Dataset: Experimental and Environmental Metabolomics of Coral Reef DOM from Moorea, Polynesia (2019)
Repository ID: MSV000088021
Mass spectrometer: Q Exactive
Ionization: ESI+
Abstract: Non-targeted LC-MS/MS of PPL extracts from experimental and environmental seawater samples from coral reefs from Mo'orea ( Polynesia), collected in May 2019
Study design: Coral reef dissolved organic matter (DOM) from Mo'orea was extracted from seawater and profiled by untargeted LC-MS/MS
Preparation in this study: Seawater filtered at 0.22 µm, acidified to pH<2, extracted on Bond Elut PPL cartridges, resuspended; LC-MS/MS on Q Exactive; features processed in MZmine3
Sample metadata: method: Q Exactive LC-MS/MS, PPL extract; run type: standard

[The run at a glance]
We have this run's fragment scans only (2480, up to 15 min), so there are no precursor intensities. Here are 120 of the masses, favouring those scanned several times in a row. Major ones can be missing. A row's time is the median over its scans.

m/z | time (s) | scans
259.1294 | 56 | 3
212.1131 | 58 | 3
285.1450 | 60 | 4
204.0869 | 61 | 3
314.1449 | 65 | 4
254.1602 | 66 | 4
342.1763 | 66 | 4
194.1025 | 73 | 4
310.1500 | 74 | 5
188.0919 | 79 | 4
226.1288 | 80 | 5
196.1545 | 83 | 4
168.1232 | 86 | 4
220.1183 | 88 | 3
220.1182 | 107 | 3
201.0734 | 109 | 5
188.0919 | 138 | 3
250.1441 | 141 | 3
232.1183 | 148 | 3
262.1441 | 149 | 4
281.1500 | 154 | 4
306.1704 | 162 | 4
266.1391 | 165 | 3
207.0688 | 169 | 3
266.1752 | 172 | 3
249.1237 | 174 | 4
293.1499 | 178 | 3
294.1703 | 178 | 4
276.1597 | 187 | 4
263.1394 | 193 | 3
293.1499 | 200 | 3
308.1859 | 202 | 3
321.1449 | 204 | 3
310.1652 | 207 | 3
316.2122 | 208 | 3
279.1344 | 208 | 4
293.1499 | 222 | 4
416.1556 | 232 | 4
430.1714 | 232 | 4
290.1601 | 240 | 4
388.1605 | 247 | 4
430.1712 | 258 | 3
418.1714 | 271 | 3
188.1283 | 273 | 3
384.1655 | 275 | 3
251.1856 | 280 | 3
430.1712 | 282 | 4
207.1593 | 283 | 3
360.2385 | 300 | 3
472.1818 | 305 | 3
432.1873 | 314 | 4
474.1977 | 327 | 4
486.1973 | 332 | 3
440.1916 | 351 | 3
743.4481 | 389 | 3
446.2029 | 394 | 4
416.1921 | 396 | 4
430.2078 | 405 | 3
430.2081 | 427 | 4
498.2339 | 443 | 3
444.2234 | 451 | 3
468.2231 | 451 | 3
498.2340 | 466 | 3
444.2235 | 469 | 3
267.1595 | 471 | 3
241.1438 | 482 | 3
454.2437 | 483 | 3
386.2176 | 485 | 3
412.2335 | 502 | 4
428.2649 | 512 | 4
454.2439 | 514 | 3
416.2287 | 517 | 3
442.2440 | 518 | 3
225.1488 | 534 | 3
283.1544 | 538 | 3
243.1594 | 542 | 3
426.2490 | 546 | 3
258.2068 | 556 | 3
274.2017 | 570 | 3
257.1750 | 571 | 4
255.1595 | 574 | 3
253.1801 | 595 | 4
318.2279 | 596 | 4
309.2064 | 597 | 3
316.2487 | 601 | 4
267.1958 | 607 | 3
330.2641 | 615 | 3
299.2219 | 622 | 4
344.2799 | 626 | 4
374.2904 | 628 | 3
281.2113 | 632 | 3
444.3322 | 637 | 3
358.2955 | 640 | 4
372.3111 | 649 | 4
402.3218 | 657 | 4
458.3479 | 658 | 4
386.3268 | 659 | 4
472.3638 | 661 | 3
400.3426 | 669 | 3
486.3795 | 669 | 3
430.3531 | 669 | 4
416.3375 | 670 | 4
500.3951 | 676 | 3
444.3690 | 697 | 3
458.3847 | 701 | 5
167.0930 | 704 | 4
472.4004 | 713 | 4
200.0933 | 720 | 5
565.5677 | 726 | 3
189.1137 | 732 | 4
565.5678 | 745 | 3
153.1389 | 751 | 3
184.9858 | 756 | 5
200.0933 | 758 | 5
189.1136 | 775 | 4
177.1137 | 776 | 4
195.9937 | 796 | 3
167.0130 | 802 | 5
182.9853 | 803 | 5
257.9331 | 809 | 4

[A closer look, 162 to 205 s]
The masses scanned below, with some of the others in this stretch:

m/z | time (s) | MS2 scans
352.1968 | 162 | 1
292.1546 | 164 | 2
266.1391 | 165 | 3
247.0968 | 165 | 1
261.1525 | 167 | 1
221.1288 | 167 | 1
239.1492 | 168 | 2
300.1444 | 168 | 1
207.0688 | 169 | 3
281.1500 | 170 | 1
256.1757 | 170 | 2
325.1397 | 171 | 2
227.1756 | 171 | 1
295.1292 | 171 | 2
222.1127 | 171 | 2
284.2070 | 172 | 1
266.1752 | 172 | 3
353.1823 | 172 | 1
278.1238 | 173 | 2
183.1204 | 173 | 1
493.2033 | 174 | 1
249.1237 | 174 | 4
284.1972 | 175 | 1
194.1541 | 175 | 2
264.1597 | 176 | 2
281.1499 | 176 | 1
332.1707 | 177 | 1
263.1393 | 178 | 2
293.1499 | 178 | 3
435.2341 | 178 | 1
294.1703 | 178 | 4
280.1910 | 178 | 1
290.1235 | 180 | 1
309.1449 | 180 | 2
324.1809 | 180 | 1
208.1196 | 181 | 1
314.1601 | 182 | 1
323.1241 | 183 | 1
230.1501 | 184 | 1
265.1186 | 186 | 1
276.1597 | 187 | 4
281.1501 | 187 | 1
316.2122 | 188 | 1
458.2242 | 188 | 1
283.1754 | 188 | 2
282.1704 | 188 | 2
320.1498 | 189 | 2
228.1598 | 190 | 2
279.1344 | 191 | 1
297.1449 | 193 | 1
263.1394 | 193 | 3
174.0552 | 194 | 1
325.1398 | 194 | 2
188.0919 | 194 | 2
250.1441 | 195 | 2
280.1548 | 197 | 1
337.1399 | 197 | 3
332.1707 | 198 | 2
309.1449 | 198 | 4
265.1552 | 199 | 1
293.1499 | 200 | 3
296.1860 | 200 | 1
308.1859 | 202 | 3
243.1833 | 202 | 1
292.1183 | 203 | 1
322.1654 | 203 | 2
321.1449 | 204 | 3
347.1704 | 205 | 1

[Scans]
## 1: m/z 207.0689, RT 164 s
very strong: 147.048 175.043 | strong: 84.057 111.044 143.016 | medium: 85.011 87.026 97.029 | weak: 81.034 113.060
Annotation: C8H15O4S+; most likely C8H14O4S as [M+H]+. No structure assigned. Estimated probability 0.89.
Peaks:
175.043 = C7H11O3S+
147.048 = C6H11O2S+
143.016 = C6H7O2S+
113.060 = C6H9O2+
111.044 = C6H7O2+
97.029 = C5H5O2+
87.026 = C4H7S+
85.011 = C4H5S+
81.034 = C5H5O+

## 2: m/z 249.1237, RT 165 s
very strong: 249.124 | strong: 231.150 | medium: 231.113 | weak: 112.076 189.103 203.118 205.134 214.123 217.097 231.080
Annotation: Best ion formula, uncertain: C13H17N2O3+.

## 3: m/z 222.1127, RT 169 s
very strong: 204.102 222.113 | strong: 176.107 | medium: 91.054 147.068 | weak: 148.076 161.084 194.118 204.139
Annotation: C12H16NO3+; most likely C12H15NO3 as [M+H]+. No structure assigned. Estimated probability 0.92.
Peaks:
222.113 = C12H16NO3+ precursor
204.102 = C12H14NO2+
194.118 = C11H16NO2+
176.107 = C11H14NO+
148.076 = C9H10NO+
147.068 = C9H9NO+•
91.054 = C7H7+

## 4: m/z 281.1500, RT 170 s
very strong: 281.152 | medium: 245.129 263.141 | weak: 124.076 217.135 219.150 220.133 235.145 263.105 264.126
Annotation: Precursor loses H2O to 263.141, 2 H2O to 245.129. Small ions: 124.076 C7H10NO+.

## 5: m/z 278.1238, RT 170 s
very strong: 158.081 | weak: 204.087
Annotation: C11H20NO7+; most likely C11H19NO7 as [M+H]+. No structure assigned. Estimated probability 0.97. Class: Carboxylic acids and derivatives.
Peaks:
204.087 = C8H14NO5+
158.081 = C7H12NO3+

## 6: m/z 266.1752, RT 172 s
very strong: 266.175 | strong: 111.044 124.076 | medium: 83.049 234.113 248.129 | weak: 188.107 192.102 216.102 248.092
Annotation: Ion formula C15H24NO3+; adduct and structure open. Estimated probability 0.99.
Peaks:
266.175 = C15H24NO3+ precursor
192.102 = C11H14NO2+
188.107 = C12H14NO+
124.076 = C7H10NO+
111.044 = C6H7O2+
83.049 = C5H7O+

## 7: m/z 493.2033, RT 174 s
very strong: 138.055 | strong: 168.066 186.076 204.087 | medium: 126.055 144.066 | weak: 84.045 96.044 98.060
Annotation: C20H33N2O12+; most likely C20H32N2O12 as [M+H]+. No structure assigned. Estimated probability 0.86. Class: Organooxygen compounds. A better scan would help confirm this.
Peaks:
204.087 = C8H14NO5+
186.076 = C8H12NO4+
168.066 = C8H10NO3+
144.066 = C6H10NO3+
138.055 = C7H8NO2+
126.055 = C6H8NO2+
98.060 = C5H8NO+
96.044 = C5H6NO+
84.045 = C4H6NO+

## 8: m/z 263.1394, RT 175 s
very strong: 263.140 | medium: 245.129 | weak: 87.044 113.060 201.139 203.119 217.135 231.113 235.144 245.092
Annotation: Ion formula C14H19N2O3+; adduct and structure open. Estimated probability 0.99.
Peaks:
263.140 = C14H19N2O3+ precursor
245.129 = C14H17N2O2+
235.144 = C13H19N2O2+
231.113 = C13H15N2O2+
217.135 = C13H17N2O+
203.119 = C12H15N2O+
201.139 = C13H17N2+
113.060 = C6H9O2+
87.044 = C4H7O2+

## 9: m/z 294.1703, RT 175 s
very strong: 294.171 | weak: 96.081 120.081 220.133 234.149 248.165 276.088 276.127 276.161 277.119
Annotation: Ion formula C16H24NO4+; adduct and structure open. Estimated probability 0.96.
Peaks:
294.171 = C16H24NO4+ precursor
276.161 = C16H22NO3+
248.165 = C15H22NO2+
234.149 = C14H20NO2+
220.133 = C13H18NO2+
120.081 = C8H10N+
96.081 = C6H10N+

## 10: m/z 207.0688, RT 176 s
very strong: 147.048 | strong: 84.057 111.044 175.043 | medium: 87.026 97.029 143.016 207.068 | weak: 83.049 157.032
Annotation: C8H15O4S+; most likely C8H14O4S as [M+H]+. No structure assigned. Estimated probability 0.89.
Peaks:
207.068 = C8H15O4S+ precursor
175.043 = C7H11O3S+
157.032 = C7H9O2S+
147.048 = C6H11O2S+
143.016 = C6H7O2S+
111.044 = C6H7O2+
97.029 = C5H5O2+
87.026 = C4H7S+
83.049 = C5H7O+

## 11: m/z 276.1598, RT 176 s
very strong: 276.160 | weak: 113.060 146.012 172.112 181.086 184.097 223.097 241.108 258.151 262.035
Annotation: Best ion formula, uncertain: C16H22NO3+. A better scan would help confirm this. Estimated probability 0.71.
Peaks:
276.160 = C16H22NO3+ precursor
184.097 = C9H14NO3+
181.086 = C10H13O3+
172.112 = C12H14N+
113.060 = C6H9O2+

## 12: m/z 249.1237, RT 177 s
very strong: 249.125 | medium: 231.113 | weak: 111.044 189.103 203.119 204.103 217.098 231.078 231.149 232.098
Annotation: Ion formula C13H17N2O3+; adduct and structure open. Estimated probability 0.99.
Peaks:
249.125 = C13H17N2O3+ precursor
232.098 = C13H14NO3+
231.113 = C13H15N2O2+
217.098 = C12H13N2O2+
204.103 = C12H14NO2+
203.119 = C12H15N2O+
189.103 = C11H13N2O+
111.044 = C6H7O2+

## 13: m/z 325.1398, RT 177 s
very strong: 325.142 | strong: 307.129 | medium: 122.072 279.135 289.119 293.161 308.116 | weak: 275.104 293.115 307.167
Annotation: Precursor loses H2O to 307.129, CH4O to 293.115, 2 H2O to 289.119, CH2O2 to 279.135. Small ions: 122.072 C6H8N3+.

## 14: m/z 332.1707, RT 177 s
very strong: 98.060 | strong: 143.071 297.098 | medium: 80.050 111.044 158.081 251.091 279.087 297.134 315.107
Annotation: Ion formula C15H26NO7+; adduct and structure open. Estimated probability 0.97.
Peaks:
297.134 = C15H21O6+
251.091 = C13H15O5+
158.081 = C7H12NO3+
143.071 = C7H11O3+
111.044 = C6H7O2+
98.060 = C5H8NO+
80.050 = C5H6N+

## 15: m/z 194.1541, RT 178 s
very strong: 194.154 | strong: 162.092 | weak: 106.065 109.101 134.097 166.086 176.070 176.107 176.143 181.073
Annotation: C12H20NO+; most likely C12H19NO as [M+H]+. No structure assigned.

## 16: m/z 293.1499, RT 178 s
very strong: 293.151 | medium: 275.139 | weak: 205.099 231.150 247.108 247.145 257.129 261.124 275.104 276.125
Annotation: Ion formula C15H21N2O4+; adduct and structure open. Estimated probability 1.00.
Peaks:
293.151 = C15H21N2O4+ precursor
275.139 = C15H19N2O3+
261.124 = C14H17N2O3+
257.129 = C15H17N2O2+
247.145 = C14H19N2O2+
247.108 = C13H15N2O3+
231.150 = C14H19N2O+

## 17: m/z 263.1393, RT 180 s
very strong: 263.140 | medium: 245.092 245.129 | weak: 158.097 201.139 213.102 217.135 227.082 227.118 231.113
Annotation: Best ion formula, uncertain: C14H19N2O3+. Estimated probability 0.90.
Peaks:
263.140 = C14H19N2O3+ precursor
245.129 = C14H17N2O2+
231.113 = C13H15N2O2+
227.118 = C14H15N2O+
213.102 = C13H13N2O+
201.139 = C13H17N2+
158.097 = C11H12N+

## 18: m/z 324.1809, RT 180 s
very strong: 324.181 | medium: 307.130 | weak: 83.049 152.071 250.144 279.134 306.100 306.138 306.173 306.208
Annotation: Best ion formula, uncertain: C17H26NO5+.

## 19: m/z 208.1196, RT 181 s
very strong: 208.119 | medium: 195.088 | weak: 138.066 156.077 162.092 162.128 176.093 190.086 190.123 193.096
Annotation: Best ion formula, uncertain: C9H14N5O+. This spectrum alone may not be enough to confirm it.

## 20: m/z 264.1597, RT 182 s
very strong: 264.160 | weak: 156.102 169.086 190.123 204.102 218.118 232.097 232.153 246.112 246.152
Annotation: C15H22NO3+; most likely C15H21NO3 as [M+H]+. No structure assigned. Estimated probability 0.79.
Peaks:
264.160 = C15H22NO3+ precursor
218.118 = C13H16NO2+
204.102 = C12H14NO2+
190.123 = C12H16NO+
169.086 = C9H13O3+
156.102 = C8H14NO2+

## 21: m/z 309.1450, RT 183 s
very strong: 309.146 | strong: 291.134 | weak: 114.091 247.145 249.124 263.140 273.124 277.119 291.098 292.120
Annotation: Ion formula C15H21N2O5+; adduct and structure open. Estimated probability 1.00.
Peaks:
309.146 = C15H21N2O5+ precursor
291.134 = C15H19N2O4+
277.119 = C14H17N2O4+
273.124 = C15H17N2O3+
263.140 = C14H19N2O3+
249.124 = C13H17N2O3+
247.145 = C14H19N2O2+
114.091 = C6H12NO+

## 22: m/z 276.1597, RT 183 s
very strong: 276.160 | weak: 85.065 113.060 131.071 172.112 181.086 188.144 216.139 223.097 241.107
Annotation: Ion formula C16H22NO3+; adduct and structure open. Estimated probability 0.99.
Peaks:
276.160 = C16H22NO3+ precursor
216.139 = C14H18NO+
188.144 = C13H18N+
181.086 = C10H13O3+
172.112 = C12H14N+
131.071 = C6H11O3+
113.060 = C6H9O2+
85.065 = C5H9O+

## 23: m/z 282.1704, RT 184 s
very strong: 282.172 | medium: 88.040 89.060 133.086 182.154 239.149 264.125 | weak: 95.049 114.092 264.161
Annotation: C15H24NO4+; most likely C15H23NO4 as [M+H]+. No structure assigned. Estimated probability 0.71.
Peaks:
282.172 = C15H24NO4+ precursor
182.154 = C11H20NO+
114.092 = C6H12NO+
95.049 = C6H7O+
88.040 = C3H6NO2+

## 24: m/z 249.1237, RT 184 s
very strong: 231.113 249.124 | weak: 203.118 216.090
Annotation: Ion formula C13H17N2O3+; adduct and structure open. Estimated probability 1.00.
Peaks:
249.124 = C13H17N2O3+ precursor
231.113 = C13H15N2O2+
203.118 = C12H15N2O+

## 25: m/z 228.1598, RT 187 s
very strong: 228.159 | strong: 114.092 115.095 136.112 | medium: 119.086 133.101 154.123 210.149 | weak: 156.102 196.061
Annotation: C12H22NO3+; most likely C12H21NO3 as [M+H]+. No structure assigned. Estimated probability 0.85.
Peaks:
228.159 = C12H22NO3+ precursor
210.149 = C12H20NO2+
156.102 = C8H14NO2+
154.123 = C9H16NO+
136.112 = C9H14N+
133.101 = C10H13+
119.086 = C9H11+
114.092 = C6H12NO+

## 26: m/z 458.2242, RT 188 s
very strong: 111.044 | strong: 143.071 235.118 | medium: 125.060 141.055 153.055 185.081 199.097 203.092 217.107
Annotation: Formula candidates: C18H36NO12+ 0.77. Top candidate: [M+NH4]+ of C18H32O12. Under C18H36NO12+: peaks explained: 235.118 C10H19O6+, 217.107 C10H17O5+, 203.092 C9H15O5+, 199.097 C10H15O4+, 185.081 C9H13O4+, 153.055 C8H9O3+, 143.071 C7H11O3+, 141.055 C7H9O3+, 125.060 C7H9O2+, 111.044 C6H7O2+.

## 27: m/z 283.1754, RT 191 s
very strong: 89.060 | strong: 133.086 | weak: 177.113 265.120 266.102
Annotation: Formula candidates: C12H27O7+ 0.72. Top candidate: [M+H]+ of C12H26O7. Under C12H27O7+: fragments: 177.113 C8H17O4+, 133.086 C6H13O3+, 89.060 C4H9O2+.

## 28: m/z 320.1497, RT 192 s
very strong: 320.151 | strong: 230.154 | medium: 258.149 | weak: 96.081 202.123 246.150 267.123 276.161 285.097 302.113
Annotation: Best ion formula, uncertain: C17H22NO5+. Estimated probability 0.80.
Peaks:
320.151 = C17H22NO5+ precursor
276.161 = C16H22NO3+
267.123 = C14H19O5+
258.149 = C16H20NO2+
246.150 = C15H20NO2+
230.154 = C15H20NO+
202.123 = C13H16NO+
96.081 = C6H10N+

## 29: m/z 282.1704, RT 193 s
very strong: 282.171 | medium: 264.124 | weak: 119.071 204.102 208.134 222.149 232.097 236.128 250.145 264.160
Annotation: C15H24NO4+; most likely C15H23NO4 as [M+H]+. No structure assigned. Estimated probability 0.85.
Peaks:
282.171 = C15H24NO4+ precursor
264.160 = C15H22NO3+
250.145 = C14H20NO3+
236.128 = C13H18NO3+
222.149 = C13H20NO2+
208.134 = C12H18NO2+
204.102 = C12H14NO2+
119.071 = C5H11O3+

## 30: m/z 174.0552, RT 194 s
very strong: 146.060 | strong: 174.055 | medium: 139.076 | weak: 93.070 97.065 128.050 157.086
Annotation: Tentatively 2-quinolinecarboxylic acid, O=C(O)c1ccc2ccccc2n1 or a related isomer (C10H7NO2, [M+H]+). Estimated probability 0.51.
Peaks:
174.055 = C10H8NO2+ precursor
146.060 = C9H8NO+
128.050 = C9H6N+
Possible structures for C10H7NO2 [M+H]+ (probability):
2-quinolinecarboxylic acid, O=C(O)c1ccc2ccccc2n1 45%
other 55%

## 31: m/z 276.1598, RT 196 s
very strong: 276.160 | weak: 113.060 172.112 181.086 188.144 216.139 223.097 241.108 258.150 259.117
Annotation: Best ion formula, uncertain: C16H22NO3+. Estimated probability 0.72.
Peaks:
276.160 = C16H22NO3+ precursor
216.139 = C14H18NO+
188.144 = C13H18N+
181.086 = C10H13O3+
172.112 = C12H14N+
113.060 = C6H9O2+

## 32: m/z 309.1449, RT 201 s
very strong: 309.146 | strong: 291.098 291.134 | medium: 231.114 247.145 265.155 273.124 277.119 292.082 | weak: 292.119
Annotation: Ion formula C15H21N2O5+; adduct and structure open. A better scan would help confirm this. Estimated probability 0.97.
Peaks:
309.146 = C15H21N2O5+ precursor
292.119 = C15H18NO5+
291.134 = C15H19N2O4+
277.119 = C14H17N2O4+
273.124 = C15H17N2O3+
265.155 = C14H21N2O3+
247.145 = C14H19N2O2+

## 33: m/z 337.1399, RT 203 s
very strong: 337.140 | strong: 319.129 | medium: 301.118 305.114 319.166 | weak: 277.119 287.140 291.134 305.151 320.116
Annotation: Best ion formula, uncertain: C16H21N2O6+. Estimated probability 0.81.
Peaks:
337.140 = C16H21N2O6+ precursor
319.129 = C16H19N2O5+
305.114 = C15H17N2O5+
301.118 = C16H17N2O4+
291.134 = C15H19N2O4+
277.119 = C14H17N2O4+

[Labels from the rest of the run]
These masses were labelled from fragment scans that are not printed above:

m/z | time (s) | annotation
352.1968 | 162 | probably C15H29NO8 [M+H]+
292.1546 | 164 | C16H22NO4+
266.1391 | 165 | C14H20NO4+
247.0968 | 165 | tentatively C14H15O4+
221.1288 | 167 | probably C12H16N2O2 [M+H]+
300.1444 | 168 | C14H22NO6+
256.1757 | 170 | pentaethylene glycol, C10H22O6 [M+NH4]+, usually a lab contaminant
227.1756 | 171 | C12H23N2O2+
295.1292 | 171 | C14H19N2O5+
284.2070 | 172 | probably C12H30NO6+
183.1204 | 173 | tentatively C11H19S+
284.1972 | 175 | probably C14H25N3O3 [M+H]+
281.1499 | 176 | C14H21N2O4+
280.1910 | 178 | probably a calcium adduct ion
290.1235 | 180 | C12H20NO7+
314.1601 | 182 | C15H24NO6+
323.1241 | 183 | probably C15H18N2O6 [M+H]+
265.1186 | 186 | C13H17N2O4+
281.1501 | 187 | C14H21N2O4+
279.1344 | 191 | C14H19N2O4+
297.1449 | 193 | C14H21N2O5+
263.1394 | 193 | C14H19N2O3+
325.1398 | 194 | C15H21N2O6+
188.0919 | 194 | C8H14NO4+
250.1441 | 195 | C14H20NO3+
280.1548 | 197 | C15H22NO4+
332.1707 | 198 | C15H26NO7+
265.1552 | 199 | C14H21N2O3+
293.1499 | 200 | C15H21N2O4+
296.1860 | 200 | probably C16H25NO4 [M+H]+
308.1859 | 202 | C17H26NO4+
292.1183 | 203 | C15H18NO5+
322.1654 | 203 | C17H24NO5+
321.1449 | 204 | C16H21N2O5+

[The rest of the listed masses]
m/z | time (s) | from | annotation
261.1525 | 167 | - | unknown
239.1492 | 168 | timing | probably [M+H]+ of the molecule that gives 256.1757 (pentaethylene glycol), usually a lab contaminant
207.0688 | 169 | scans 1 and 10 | probably C8H14O4S [M+H]+
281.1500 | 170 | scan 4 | unknown
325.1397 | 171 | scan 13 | unknown
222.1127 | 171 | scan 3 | probably C12H15NO3 [M+H]+
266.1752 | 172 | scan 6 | C15H24NO3+
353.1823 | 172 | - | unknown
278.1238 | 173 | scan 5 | probably C11H19NO7 [M+H]+
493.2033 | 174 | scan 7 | probably C20H32N2O12 [M+H]+
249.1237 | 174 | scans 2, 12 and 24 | tentatively C13H17N2O3+
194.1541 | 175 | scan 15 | probably C12H19NO [M+H]+
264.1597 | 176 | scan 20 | probably C15H21NO3 [M+H]+
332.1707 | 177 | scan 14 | C15H26NO7+
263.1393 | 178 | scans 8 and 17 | C14H19N2O3+
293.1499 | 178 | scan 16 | C15H21N2O4+
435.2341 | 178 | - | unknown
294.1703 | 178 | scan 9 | C16H24NO4+
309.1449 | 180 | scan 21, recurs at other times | C15H21N2O5+ (perhaps background, or a peak's tail)
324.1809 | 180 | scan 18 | tentatively C17H26NO5+
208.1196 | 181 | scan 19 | tentatively C9H14N5O+
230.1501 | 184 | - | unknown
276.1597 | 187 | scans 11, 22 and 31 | tentatively C16H22NO3+
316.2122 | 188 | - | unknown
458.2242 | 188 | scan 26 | unknown
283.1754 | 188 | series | probably a PEG-type polymer or detergent, in a series 44.026 Da apart in neutral mass
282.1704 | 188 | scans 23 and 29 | probably C15H23NO4 [M+H]+
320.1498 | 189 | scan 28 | tentatively C17H22NO5+
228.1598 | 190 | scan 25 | probably C12H21NO3 [M+H]+
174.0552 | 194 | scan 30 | tentatively 2-quinolinecarboxylic acid or an isomer, C10H7NO2 [M+H]+
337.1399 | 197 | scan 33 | tentatively C16H21N2O6+
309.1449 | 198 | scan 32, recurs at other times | probably C15H21N2O5+ (perhaps background, or a peak's tail)
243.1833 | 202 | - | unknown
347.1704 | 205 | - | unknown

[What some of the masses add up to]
- At 170 s, 2 masses probably come from one molecule, pentaethylene glycol (C10H22O6), usually a lab contaminant: 256.1757 [M+NH4]+ and 239.1492 [M+H]+.